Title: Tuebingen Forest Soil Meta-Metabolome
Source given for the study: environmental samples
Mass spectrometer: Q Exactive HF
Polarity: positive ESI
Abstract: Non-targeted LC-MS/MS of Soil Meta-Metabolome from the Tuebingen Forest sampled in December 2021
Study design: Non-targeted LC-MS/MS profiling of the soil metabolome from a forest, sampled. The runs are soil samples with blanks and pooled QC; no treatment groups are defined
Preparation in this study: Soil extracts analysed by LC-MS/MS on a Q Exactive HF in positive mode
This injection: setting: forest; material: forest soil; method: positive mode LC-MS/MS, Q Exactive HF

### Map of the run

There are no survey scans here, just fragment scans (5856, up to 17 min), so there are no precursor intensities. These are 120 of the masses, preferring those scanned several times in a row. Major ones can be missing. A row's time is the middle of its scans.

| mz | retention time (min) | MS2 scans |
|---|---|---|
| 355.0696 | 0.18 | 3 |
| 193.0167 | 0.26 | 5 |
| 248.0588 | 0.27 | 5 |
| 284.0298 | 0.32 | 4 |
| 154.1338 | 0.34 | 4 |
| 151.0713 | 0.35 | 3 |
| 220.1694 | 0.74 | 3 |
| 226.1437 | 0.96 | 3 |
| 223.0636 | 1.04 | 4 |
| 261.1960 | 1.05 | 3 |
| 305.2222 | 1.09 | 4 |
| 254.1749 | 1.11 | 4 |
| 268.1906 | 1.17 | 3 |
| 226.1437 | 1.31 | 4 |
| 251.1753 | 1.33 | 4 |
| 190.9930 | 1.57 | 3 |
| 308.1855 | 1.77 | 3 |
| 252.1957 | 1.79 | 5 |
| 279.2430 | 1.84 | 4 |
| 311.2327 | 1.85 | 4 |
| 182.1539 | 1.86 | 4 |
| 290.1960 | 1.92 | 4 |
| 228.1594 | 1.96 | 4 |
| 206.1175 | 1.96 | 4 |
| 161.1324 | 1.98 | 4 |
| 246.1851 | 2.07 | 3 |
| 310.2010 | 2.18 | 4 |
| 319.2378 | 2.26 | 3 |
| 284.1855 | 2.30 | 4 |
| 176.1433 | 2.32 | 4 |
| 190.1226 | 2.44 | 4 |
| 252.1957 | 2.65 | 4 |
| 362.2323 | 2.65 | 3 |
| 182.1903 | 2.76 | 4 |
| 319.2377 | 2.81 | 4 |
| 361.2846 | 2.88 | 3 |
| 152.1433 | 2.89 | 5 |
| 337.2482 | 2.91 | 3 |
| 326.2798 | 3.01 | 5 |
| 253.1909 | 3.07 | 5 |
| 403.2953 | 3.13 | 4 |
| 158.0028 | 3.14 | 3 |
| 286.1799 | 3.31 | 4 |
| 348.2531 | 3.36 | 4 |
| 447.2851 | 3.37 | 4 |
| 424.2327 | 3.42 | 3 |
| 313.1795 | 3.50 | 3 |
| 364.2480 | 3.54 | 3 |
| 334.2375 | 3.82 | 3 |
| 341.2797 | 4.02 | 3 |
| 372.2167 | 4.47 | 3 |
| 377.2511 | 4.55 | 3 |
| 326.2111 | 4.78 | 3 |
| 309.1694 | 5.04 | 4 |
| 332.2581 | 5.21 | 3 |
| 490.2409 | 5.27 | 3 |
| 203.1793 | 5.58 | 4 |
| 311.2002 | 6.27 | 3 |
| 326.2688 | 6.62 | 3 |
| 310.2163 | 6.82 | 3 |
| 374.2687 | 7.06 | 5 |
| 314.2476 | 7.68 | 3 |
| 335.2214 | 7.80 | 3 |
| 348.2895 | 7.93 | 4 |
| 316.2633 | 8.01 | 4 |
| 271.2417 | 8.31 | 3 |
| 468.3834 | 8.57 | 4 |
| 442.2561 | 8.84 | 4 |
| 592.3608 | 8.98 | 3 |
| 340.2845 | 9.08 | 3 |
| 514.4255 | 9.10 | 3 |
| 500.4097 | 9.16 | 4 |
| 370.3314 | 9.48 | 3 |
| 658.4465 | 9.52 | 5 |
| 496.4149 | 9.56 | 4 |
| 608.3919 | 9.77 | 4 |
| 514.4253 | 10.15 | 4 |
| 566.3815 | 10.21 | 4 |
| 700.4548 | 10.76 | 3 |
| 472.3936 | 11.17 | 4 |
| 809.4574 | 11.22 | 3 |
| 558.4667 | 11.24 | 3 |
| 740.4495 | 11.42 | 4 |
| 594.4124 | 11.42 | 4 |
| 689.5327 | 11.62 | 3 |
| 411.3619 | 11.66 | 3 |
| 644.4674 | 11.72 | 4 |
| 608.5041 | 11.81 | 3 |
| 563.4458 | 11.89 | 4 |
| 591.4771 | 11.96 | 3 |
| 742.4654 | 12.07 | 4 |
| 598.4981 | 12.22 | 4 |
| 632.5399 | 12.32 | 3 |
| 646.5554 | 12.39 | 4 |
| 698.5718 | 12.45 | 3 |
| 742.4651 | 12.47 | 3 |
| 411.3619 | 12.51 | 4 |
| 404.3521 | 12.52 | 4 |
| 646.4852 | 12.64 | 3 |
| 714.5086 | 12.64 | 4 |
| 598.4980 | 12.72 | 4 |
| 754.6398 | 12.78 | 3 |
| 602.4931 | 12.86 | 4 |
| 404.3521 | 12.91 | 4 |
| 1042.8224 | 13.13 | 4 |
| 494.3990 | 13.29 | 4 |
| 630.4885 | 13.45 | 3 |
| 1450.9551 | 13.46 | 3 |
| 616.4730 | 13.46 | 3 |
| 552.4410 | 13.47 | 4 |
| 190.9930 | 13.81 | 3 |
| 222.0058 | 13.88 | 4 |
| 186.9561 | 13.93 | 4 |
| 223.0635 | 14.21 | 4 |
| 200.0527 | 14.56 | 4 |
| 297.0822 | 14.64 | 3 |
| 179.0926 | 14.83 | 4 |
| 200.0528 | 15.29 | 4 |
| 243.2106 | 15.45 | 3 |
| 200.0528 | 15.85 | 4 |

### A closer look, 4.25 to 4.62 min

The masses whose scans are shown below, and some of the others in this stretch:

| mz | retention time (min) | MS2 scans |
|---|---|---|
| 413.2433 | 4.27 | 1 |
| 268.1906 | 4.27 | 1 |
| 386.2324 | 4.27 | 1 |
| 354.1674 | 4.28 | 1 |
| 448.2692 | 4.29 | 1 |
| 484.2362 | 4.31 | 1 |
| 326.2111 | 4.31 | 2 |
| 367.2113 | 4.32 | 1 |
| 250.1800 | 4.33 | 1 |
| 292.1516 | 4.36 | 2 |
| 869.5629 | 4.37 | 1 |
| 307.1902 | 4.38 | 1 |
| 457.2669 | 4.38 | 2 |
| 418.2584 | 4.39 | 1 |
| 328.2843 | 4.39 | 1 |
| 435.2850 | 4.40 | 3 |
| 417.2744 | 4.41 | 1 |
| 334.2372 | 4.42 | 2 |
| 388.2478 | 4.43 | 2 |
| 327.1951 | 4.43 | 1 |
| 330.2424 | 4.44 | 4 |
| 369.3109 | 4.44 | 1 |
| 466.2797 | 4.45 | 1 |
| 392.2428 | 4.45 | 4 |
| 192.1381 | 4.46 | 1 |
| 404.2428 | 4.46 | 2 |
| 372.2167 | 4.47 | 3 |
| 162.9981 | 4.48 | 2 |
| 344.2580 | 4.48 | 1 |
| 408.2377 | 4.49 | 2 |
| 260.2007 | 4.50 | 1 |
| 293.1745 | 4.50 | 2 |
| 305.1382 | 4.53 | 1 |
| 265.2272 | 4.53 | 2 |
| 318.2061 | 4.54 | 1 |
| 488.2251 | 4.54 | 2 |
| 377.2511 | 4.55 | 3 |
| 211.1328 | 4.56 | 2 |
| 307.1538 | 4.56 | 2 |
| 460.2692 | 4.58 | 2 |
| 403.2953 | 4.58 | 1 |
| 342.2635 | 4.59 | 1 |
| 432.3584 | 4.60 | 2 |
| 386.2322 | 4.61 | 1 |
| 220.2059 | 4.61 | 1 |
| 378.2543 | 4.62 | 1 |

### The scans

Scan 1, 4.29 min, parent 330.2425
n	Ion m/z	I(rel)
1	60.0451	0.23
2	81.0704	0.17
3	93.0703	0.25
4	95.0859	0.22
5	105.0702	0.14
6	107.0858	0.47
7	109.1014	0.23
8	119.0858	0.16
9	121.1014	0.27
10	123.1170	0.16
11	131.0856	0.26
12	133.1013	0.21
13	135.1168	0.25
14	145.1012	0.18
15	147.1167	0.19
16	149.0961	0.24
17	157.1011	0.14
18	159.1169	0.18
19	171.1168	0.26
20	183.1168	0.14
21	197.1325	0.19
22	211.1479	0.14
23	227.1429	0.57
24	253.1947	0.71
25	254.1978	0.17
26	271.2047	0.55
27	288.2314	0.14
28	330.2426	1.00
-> Ion formula C21H32NO2+; adduct and structure open. Estimated probability 0.96.
Annotated peaks:
60.0451 C2H6NO+
81.0704 C6H9+
93.0703 C7H9+
95.0859 C7H11+
105.0702 C8H9+
107.0858 C8H11+
109.1014 C8H13+
119.0858 C9H11+
149.0961 C10H13O+
183.1168 C14H15+
197.1325 C15H17+
211.1479 C16H19+
227.1429 C16H19O+
253.1947 C19H25+ (C2H7NO2 lost)
330.2426 C21H32NO2+ (precursor)

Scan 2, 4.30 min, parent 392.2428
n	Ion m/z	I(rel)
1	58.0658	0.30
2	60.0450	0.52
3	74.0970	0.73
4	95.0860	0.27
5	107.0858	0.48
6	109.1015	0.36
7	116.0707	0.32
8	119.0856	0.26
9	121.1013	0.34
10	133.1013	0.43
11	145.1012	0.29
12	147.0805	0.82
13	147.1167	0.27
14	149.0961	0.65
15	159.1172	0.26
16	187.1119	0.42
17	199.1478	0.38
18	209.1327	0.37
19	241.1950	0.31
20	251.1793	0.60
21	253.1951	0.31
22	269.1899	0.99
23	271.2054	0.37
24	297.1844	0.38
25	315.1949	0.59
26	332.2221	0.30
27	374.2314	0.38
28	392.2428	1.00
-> Ion formula C22H34NO5+; adduct and structure open. Estimated probability 1.00. Class: Prenol lipids.
Annotated peaks:
95.0860 C7H11+
107.0858 C8H11+
109.1015 C8H13+
119.0856 C9H11+
147.0805 C10H11O+
149.0961 C10H13O+
187.1119 C13H15O+
199.1478 C15H19+
209.1327 C16H17+
241.1950 C18H25+
251.1793 C19H23+
253.1951 C19H25+
269.1899 C19H25O+
271.2054 C19H27O+
297.1844 C20H25O2+
315.1949 C20H27O3+ (C2H7NO2 lost)
332.2221 C20H30NO3+ (C2H4O2 lost)
392.2428 C22H34NO5+ (precursor)

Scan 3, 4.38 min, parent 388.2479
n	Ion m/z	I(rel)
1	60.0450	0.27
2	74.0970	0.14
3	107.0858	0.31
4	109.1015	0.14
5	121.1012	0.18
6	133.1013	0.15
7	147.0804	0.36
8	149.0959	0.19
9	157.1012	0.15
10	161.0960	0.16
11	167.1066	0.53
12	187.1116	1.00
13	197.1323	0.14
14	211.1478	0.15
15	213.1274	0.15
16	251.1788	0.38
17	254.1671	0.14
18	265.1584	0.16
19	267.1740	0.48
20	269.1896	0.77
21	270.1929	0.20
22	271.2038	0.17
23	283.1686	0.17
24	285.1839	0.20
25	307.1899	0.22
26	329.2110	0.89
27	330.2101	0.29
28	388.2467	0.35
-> Tentative composition C23H34NO4+. Estimated probability 0.82.
Annotated peaks:
60.0450 C2H6NO+
74.0970 C4H12N+
107.0858 C8H11+
109.1015 C8H13+
147.0804 C10H11O+
149.0959 C10H13O+
161.0960 C11H13O+
167.1066 C10H15O2+
187.1116 C13H15O+
197.1323 C15H17+
211.1478 C16H19+
213.1274 C15H17O+
251.1788 C19H23+
254.1671 C18H22O+•
267.1740 C19H23O+
269.1896 C19H25O+
283.1686 C19H23O2+
307.1899 C18H27O4+ (C5H7N lost)
329.2110 C21H29O3+ (C2H5NO lost)
388.2467 C23H34NO4+ (precursor)

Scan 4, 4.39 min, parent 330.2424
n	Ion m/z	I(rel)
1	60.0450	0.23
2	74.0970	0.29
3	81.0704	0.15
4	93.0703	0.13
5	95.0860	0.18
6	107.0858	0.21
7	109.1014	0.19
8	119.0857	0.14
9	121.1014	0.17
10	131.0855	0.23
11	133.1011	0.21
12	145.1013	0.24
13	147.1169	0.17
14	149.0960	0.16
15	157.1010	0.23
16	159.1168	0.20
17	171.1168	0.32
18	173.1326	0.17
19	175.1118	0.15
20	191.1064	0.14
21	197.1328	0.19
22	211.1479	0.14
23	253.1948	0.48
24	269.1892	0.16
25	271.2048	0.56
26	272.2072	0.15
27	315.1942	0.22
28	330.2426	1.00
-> Ion formula C21H32NO2+; adduct and structure open. Estimated probability 0.96.
Annotated peaks:
60.0450 C2H6NO+
74.0970 C4H12N+
81.0704 C6H9+
93.0703 C7H9+
95.0860 C7H11+
107.0858 C8H11+
109.1014 C8H13+
119.0857 C9H11+
149.0960 C10H13O+
175.1118 C12H15O+
191.1064 C12H15O2+
197.1328 C15H17+
211.1479 C16H19+
253.1948 C19H25+ (C2H7NO2 lost)
330.2426 C21H32NO2+ (precursor)

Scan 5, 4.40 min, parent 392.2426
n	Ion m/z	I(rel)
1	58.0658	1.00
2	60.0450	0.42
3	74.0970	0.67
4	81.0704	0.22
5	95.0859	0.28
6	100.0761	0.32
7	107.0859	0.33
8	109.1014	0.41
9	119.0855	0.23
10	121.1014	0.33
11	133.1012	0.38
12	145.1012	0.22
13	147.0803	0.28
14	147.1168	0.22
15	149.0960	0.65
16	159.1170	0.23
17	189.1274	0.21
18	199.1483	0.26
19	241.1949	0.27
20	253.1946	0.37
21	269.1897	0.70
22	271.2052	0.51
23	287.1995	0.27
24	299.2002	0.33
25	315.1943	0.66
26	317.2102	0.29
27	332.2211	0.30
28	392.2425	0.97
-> Ion formula C22H34NO5+; adduct and structure open. Estimated probability 1.00.
Annotated peaks:
58.0658 C3H8N+
60.0450 C2H6NO+
74.0970 C4H12N+
81.0704 C6H9+
95.0859 C7H11+
100.0761 C5H10NO+
107.0859 C8H11+
109.1014 C8H13+
119.0855 C9H11+
147.0803 C10H11O+
149.0960 C10H13O+
189.1274 C13H17O+
199.1483 C15H19+
241.1949 C18H25+
253.1946 C19H25+
269.1897 C19H25O+
271.2052 C19H27O+
299.2002 C20H27O2+ (C2H7NO3 lost)
392.2425 C22H34NO5+ (precursor)

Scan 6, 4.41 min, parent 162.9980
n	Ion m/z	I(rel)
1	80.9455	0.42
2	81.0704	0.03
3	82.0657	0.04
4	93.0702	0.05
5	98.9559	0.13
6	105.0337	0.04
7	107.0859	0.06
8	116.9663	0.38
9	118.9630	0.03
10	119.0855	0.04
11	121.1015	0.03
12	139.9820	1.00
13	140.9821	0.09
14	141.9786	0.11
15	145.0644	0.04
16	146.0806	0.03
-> Likely inorganic or metal-containing ion. Estimated probability 0.80.

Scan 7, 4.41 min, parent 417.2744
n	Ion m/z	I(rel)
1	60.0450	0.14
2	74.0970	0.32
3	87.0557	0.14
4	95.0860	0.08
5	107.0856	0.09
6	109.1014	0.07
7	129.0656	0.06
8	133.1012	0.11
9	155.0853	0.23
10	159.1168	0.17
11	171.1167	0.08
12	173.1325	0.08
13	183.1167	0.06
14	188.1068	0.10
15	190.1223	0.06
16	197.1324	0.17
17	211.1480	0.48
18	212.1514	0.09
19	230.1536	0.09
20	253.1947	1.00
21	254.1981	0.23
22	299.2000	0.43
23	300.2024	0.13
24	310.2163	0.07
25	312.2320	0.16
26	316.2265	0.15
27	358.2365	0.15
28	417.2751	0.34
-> Ion formula C24H37N2O4+; adduct and structure open. This ion alone may not settle the call. Estimated probability 0.95.
Annotated peaks:
60.0450 C2H6NO+
74.0970 C4H12N+
87.0557 C3H7N2O+
95.0860 C7H11+
107.0856 C8H11+
109.1014 C8H13+
129.0656 C5H9N2O2+
155.0853 C12H11+
183.1167 C14H15+
188.1068 C12H14NO+
190.1223 C12H16NO+
197.1324 C15H17+
211.1480 C16H19+
230.1536 C15H20NO+
253.1947 C19H25+
299.2000 C20H27O2+
310.2163 C21H28NO+
312.2320 C21H30NO+
316.2265 C20H30NO2+
417.2751 C24H37N2O4+ (precursor)

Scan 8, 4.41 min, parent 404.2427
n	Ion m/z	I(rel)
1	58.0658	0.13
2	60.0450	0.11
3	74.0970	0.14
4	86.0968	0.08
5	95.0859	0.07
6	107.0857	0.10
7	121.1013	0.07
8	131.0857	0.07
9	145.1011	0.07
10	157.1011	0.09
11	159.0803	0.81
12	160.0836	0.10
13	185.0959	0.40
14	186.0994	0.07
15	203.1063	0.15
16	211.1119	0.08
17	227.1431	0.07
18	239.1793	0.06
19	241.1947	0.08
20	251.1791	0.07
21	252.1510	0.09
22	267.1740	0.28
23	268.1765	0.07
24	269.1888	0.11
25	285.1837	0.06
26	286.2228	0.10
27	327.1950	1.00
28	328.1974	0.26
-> C23H34NO5+; most likely C23H30O5 as [M+NH4]+. No structure assigned. Estimated probability 0.95.
Annotated peaks:
95.0859 C7H11+
107.0857 C8H11+
159.0803 C11H11O+
185.0959 C13H13O+
203.1063 C13H15O2+
211.1119 C15H15O+
227.1431 C16H19O+
239.1793 C18H23+
241.1947 C18H25+
251.1791 C19H23+
267.1740 C19H23O+
327.1950 C21H27O3+ (C2H7NO2 lost)
Ranked candidates for C23H30O5 [M+NH4]+:
13% COC(=O)C1(C)CCCC2(C)c3ccc(C(C)(C)OC(C)=O)cc3C(=O)CC12 (in silico)
3% CC(=O)OC1CCC2C3CCC4=C(C(=O)C=CC4(C)OC(C)=O)C3CCC12C
84% other

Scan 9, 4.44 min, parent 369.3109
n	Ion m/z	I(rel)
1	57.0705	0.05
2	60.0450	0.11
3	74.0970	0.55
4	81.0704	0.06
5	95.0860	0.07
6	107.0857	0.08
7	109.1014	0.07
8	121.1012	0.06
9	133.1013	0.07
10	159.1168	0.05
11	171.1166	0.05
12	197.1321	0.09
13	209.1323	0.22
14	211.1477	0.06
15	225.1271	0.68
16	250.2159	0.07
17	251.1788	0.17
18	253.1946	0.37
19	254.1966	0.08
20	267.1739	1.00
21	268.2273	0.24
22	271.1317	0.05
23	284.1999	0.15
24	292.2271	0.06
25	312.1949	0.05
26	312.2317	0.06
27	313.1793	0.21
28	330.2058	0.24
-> Tentative composition C21H41N2O3+. This ion alone may not settle the call. Some main peaks are unassigned, so the spectrum may be mixed.

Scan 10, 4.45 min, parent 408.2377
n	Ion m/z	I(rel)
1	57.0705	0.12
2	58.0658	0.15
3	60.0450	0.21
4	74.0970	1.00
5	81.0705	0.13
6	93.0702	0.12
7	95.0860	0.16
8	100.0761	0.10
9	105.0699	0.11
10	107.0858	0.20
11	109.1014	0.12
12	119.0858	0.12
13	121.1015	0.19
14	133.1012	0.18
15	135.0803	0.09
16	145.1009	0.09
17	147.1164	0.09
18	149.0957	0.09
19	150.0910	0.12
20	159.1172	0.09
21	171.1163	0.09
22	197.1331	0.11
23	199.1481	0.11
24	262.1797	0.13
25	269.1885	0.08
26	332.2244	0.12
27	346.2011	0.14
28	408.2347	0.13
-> Tentative composition C22H34NO6+. Estimated probability 0.79.
Annotated peaks:
57.0705 C4H9+
58.0658 C3H8N+
60.0450 C2H6NO+
74.0970 C4H12N+
81.0705 C6H9+
93.0702 C7H9+
95.0860 C7H11+
100.0761 C5H10NO+
105.0699 C8H9+
107.0858 C8H11+
109.1014 C8H13+
119.0858 C9H11+
135.0803 C9H11O+
149.0957 C10H13O+
150.0910 C9H12NO+
197.1331 C15H17+
199.1481 C15H19+
262.1797 C16H24NO2+
346.2011 C20H28NO4+ (C2H6O2 lost)
408.2347 C22H34NO6+ (precursor)

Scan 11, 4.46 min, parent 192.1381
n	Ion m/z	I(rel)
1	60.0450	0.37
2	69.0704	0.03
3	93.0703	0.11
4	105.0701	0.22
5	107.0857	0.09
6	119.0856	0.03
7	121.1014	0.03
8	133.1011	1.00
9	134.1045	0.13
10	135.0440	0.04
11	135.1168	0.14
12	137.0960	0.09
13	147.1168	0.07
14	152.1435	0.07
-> C12H18NO+; most likely C12H17NO as [M+H]+. No structure assigned. Estimated probability 0.83.
Annotated peaks:
60.0450 C2H6NO+
93.0703 C7H9+ (C5H9NO lost)
105.0701 C8H9+ (C4H9NO lost)
107.0857 C8H11+ (C4H7NO lost)
137.0960 C9H13O+ (C3H5N lost)

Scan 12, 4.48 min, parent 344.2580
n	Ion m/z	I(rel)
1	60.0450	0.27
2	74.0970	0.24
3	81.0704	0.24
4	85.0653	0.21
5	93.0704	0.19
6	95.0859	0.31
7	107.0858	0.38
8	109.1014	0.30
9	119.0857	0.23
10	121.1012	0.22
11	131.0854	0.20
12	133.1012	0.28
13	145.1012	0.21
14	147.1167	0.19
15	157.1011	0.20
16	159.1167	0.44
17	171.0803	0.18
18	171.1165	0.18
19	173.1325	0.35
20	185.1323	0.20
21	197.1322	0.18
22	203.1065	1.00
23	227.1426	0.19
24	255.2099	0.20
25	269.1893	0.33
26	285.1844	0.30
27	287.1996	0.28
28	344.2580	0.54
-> C22H34NO2+; most likely C22H33NO2 as [M+H]+. No structure assigned. Estimated probability 0.81.
Annotated peaks:
60.0450 C2H6NO+
74.0970 C4H12N+
81.0704 C6H9+
85.0653 C5H9O+
93.0704 C7H9+
95.0859 C7H11+
107.0858 C8H11+
109.1014 C8H13+
119.0857 C9H11+
171.0803 C12H11O+
197.1322 C15H17+
203.1065 C13H15O2+
227.1426 C16H19O+
269.1893 C19H25O+ (C3H9NO lost)
285.1844 C19H25O2+ (C3H9N lost)
344.2580 C22H34NO2+ (precursor)

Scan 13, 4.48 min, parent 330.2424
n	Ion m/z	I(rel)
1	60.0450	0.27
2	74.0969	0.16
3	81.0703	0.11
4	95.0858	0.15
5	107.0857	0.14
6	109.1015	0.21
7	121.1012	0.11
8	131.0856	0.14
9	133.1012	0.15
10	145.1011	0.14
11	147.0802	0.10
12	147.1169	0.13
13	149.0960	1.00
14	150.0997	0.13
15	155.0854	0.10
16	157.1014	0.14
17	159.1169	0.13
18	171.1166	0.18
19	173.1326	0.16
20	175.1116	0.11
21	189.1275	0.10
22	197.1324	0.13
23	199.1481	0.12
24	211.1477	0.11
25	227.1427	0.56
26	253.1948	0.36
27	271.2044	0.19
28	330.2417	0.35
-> Ion formula C21H32NO2+; adduct and structure open. Estimated probability 0.96.
Annotated peaks:
60.0450 C2H6NO+
74.0969 C4H12N+
81.0703 C6H9+
95.0858 C7H11+
107.0857 C8H11+
109.1015 C8H13+
147.0802 C10H11O+
149.0960 C10H13O+
155.0854 C12H11+
175.1116 C12H15O+
189.1275 C13H17O+
197.1324 C15H17+
199.1481 C15H19+
211.1477 C16H19+
227.1427 C16H19O+
253.1948 C19H25+ (C2H7NO2 lost)
330.2417 C21H32NO2+ (precursor)

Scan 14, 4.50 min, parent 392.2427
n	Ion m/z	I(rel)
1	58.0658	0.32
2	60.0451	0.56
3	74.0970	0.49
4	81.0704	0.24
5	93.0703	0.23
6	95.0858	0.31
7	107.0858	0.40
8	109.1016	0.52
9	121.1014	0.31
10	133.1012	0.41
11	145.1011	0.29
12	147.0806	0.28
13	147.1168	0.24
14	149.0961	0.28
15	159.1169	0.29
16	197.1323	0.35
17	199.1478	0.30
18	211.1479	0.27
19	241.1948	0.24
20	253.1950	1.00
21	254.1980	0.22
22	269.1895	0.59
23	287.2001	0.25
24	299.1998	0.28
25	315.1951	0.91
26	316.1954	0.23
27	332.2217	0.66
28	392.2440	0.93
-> Ion formula C22H34NO5+; adduct and structure open. Estimated probability 0.99.
Annotated peaks:
58.0658 C3H8N+
60.0451 C2H6NO+
74.0970 C4H12N+
81.0704 C6H9+
93.0703 C7H9+
95.0858 C7H11+
107.0858 C8H11+
109.1016 C8H13+
147.0806 C10H11O+
149.0961 C10H13O+
197.1323 C15H17+
199.1478 C15H19+
211.1479 C16H19+
241.1948 C18H25+
253.1950 C19H25+
269.1895 C19H25O+
287.2001 C19H27O2+
315.1951 C20H27O3+ (C2H7NO2 lost)
332.2217 C20H30NO3+ (C2H4O2 lost)
392.2440 C22H34NO5+ (precursor)

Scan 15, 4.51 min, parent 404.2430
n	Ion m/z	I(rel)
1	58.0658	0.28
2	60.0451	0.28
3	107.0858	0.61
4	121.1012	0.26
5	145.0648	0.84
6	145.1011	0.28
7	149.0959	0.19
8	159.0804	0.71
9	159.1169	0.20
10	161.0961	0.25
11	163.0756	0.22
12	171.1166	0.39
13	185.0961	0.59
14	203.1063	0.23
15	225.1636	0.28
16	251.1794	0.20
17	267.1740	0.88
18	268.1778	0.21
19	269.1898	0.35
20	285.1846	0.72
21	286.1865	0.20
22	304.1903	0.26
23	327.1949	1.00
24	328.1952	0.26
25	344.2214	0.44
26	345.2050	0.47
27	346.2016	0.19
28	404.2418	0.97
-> Ion formula C23H34NO5+; adduct and structure open. Estimated probability 0.98.
Annotated peaks:
107.0858 C8H11+
145.0648 C10H9O+
149.0959 C10H13O+
159.0804 C11H11O+
161.0961 C11H13O+
163.0756 C10H11O2+
185.0961 C13H13O+
203.1063 C13H15O2+
225.1636 C17H21+
251.1794 C19H23+
267.1740 C19H23O+
269.1898 C19H25O+
285.1846 C19H25O2+
304.1903 C18H26NO3+
327.1949 C21H27O3+ (C2H7NO2 lost)
344.2214 C21H30NO3+ (C2H4O2 lost)
346.2016 C20H28NO4+ (C3H6O lost)
404.2418 C23H34NO5+ (precursor)

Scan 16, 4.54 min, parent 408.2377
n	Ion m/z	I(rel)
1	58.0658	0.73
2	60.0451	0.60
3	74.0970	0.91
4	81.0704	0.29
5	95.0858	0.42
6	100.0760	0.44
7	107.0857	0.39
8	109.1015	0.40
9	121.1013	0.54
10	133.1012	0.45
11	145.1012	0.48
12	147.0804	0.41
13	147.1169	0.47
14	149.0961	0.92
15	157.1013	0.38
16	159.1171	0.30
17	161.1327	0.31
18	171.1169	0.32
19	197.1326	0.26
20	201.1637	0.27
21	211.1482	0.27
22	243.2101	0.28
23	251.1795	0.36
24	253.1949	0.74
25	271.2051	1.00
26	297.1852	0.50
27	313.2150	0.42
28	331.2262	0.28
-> C22H34NO6+; most likely C22H33NO6 as [M+H]+. No structure assigned. Estimated probability 0.79.
Annotated peaks:
58.0658 C3H8N+
60.0451 C2H6NO+
74.0970 C4H12N+
81.0704 C6H9+
95.0858 C7H11+
100.0760 C5H10NO+
107.0857 C8H11+
109.1015 C8H13+
147.0804 C10H11O+
149.0961 C10H13O+
197.1326 C15H17+
201.1637 C15H21+
211.1482 C16H19+
243.2101 C18H27+
251.1795 C19H23+
253.1949 C19H25+
271.2051 C19H27O+
297.1852 C20H25O2+
331.2262 C21H31O3+ (CH3NO3 lost)
Ranked candidates for C22H33NO6 [M+H]+:
20% C=C1CCC2C(C)(CO)C(O)CCC2(C)C1CC=C1C(=O)OCC1OC(=O)CN
80% other

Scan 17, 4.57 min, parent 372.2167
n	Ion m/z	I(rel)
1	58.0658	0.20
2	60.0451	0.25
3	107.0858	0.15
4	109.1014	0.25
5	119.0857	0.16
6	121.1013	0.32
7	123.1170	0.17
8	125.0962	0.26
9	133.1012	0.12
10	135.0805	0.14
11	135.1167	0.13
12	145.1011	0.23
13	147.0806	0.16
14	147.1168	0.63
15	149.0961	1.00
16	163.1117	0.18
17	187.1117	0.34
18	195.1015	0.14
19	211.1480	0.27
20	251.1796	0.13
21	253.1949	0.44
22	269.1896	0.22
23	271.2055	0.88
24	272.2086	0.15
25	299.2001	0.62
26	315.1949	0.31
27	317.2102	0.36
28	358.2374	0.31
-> Tentative composition C22H30NO4+. Estimated probability 0.65.
Annotated peaks:
58.0658 C3H8N+
60.0451 C2H6NO+
107.0858 C8H11+
109.1014 C8H13+
119.0857 C9H11+
125.0962 C8H13O+
135.0805 C9H11O+
147.0806 C10H11O+
149.0961 C10H13O+
163.1117 C11H15O+
187.1117 C13H15O+
195.1015 C11H15O3+
211.1480 C16H19+
251.1796 C19H23+
253.1949 C19H25+
269.1896 C19H25O+
271.2055 C19H27O+
299.2001 C20H27O2+ (C2H3NO2 lost)
315.1949 C20H27O3+ (C2H3NO lost)

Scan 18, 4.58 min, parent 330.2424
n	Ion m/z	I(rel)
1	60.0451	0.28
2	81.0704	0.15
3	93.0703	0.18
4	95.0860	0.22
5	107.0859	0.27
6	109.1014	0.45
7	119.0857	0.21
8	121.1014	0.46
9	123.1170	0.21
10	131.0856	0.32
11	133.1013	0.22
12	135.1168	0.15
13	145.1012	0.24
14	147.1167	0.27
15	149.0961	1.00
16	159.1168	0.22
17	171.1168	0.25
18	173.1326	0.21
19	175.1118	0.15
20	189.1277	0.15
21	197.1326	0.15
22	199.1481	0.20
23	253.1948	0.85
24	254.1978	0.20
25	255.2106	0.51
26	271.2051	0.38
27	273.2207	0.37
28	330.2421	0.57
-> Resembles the [M+CH3CN+H]+ spectrum of a known compound (C=CC1(C)C=C2C(O)CC3C(C)(C(=O)O)CCCC3(C)C2CC1, m/z 360.2533); the precursor differs by -CH2O. So [M+CH3CN+H]+ of C19H28O2. Treat the relationship as a lead only.
Annotated peaks:
81.0704 C6H9+
93.0703 C7H9+
95.0860 C7H11+
107.0859 C8H11+
109.1014 C8H13+
119.0857 C9H11+
149.0961 C10H13O+
175.1118 C12H15O+
197.1326 C15H17+
199.1481 C15H19+
253.1948 C19H25+ (C2H7NO2 lost)
255.2106 C19H27+ (C2H5NO2 lost)
271.2051 C19H27O+ (C2H5NO lost)
330.2421 C21H32NO2+ (precursor)

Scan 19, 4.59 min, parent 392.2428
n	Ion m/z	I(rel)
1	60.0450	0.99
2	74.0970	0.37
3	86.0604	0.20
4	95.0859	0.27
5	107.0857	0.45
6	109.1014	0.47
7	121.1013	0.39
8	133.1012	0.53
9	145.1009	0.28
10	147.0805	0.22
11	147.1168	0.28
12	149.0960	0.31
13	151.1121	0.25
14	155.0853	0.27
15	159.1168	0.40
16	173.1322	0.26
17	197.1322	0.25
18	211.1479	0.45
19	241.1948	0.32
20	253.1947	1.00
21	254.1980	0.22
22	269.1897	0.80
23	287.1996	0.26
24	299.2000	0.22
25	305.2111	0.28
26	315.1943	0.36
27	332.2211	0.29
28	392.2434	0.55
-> Ion formula C22H34NO5+; adduct and structure open. Estimated probability 0.99.
Annotated peaks:
60.0450 C2H6NO+
74.0970 C4H12N+
86.0604 C4H8NO+
95.0859 C7H11+
107.0857 C8H11+
109.1014 C8H13+
147.0805 C10H11O+
149.0960 C10H13O+
151.1121 C10H15O+
155.0853 C12H11+
197.1322 C15H17+
211.1479 C16H19+
241.1948 C18H25+
253.1947 C19H25+
269.1897 C19H25O+
299.2000 C20H27O2+ (C2H7NO3 lost)
305.2111 C19H29O3+ (C3H5NO2 lost)
392.2434 C22H34NO5+ (precursor)

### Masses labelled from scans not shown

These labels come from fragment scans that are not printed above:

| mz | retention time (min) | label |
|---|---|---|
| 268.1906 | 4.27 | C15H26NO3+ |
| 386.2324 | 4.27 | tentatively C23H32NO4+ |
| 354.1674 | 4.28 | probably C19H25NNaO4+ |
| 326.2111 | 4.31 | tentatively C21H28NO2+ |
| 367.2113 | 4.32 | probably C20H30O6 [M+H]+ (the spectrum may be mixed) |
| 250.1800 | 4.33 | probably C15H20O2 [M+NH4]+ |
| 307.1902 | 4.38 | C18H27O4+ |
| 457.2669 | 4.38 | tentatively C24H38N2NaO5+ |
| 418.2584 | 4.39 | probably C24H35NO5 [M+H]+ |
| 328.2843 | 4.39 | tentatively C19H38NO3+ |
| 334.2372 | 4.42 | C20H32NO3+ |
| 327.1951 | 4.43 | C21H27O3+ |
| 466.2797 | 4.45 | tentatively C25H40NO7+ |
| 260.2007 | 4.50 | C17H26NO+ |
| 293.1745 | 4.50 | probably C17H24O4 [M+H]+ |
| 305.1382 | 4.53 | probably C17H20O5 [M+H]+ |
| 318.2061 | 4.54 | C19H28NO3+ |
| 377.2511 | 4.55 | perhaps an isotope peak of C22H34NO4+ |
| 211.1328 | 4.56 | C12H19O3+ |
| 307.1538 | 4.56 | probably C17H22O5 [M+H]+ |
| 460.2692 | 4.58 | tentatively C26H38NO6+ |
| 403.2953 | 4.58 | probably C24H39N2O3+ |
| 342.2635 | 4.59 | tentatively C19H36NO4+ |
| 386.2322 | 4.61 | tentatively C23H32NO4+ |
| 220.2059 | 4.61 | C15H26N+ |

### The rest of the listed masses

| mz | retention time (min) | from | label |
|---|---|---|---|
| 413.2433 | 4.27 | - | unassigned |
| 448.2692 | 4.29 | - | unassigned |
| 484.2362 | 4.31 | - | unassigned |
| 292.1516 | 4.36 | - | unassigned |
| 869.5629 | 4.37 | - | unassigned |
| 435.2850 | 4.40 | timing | probably [M+NH4]+ of the molecule that gives 418.2584 (C24H35NO5) |
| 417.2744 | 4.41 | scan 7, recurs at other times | probably C24H37N2O4+ (perhaps background, or a peak's tail) |
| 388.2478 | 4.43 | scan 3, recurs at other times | tentatively C23H34NO4+ (perhaps background, or a peak's tail) |
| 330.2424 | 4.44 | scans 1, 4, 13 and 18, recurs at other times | probably C19H28O2 [M+CH3CN+H]+ (perhaps background, or a peak's tail) |
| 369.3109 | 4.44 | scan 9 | tentatively C21H41N2O3+ (the spectrum may be mixed) |
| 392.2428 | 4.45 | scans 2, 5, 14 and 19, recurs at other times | C22H34NO5+ (perhaps background, or a peak's tail) |
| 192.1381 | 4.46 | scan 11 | probably C12H17NO [M+H]+ |
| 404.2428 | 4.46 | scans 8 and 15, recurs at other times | probably C23H30O5 [M+NH4]+ (perhaps background, or a peak's tail) |
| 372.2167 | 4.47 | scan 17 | tentatively C22H30NO4+ |
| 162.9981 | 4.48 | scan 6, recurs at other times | probably an inorganic or metal-containing ion (perhaps background, or a peak's tail) |
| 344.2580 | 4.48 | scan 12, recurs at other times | probably C22H33NO2 [M+H]+ (perhaps background, or a peak's tail) |
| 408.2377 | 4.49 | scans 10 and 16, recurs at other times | probably C22H33NO6 [M+H]+ (perhaps background, or a peak's tail) |
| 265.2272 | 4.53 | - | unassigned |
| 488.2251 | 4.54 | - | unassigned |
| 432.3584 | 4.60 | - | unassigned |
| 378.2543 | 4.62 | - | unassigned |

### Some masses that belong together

- At 4.39 min, 2 masses probably come from one molecule, C24H35NO5: 418.2584 [M+H]+ and 435.2850 [M+NH4]+.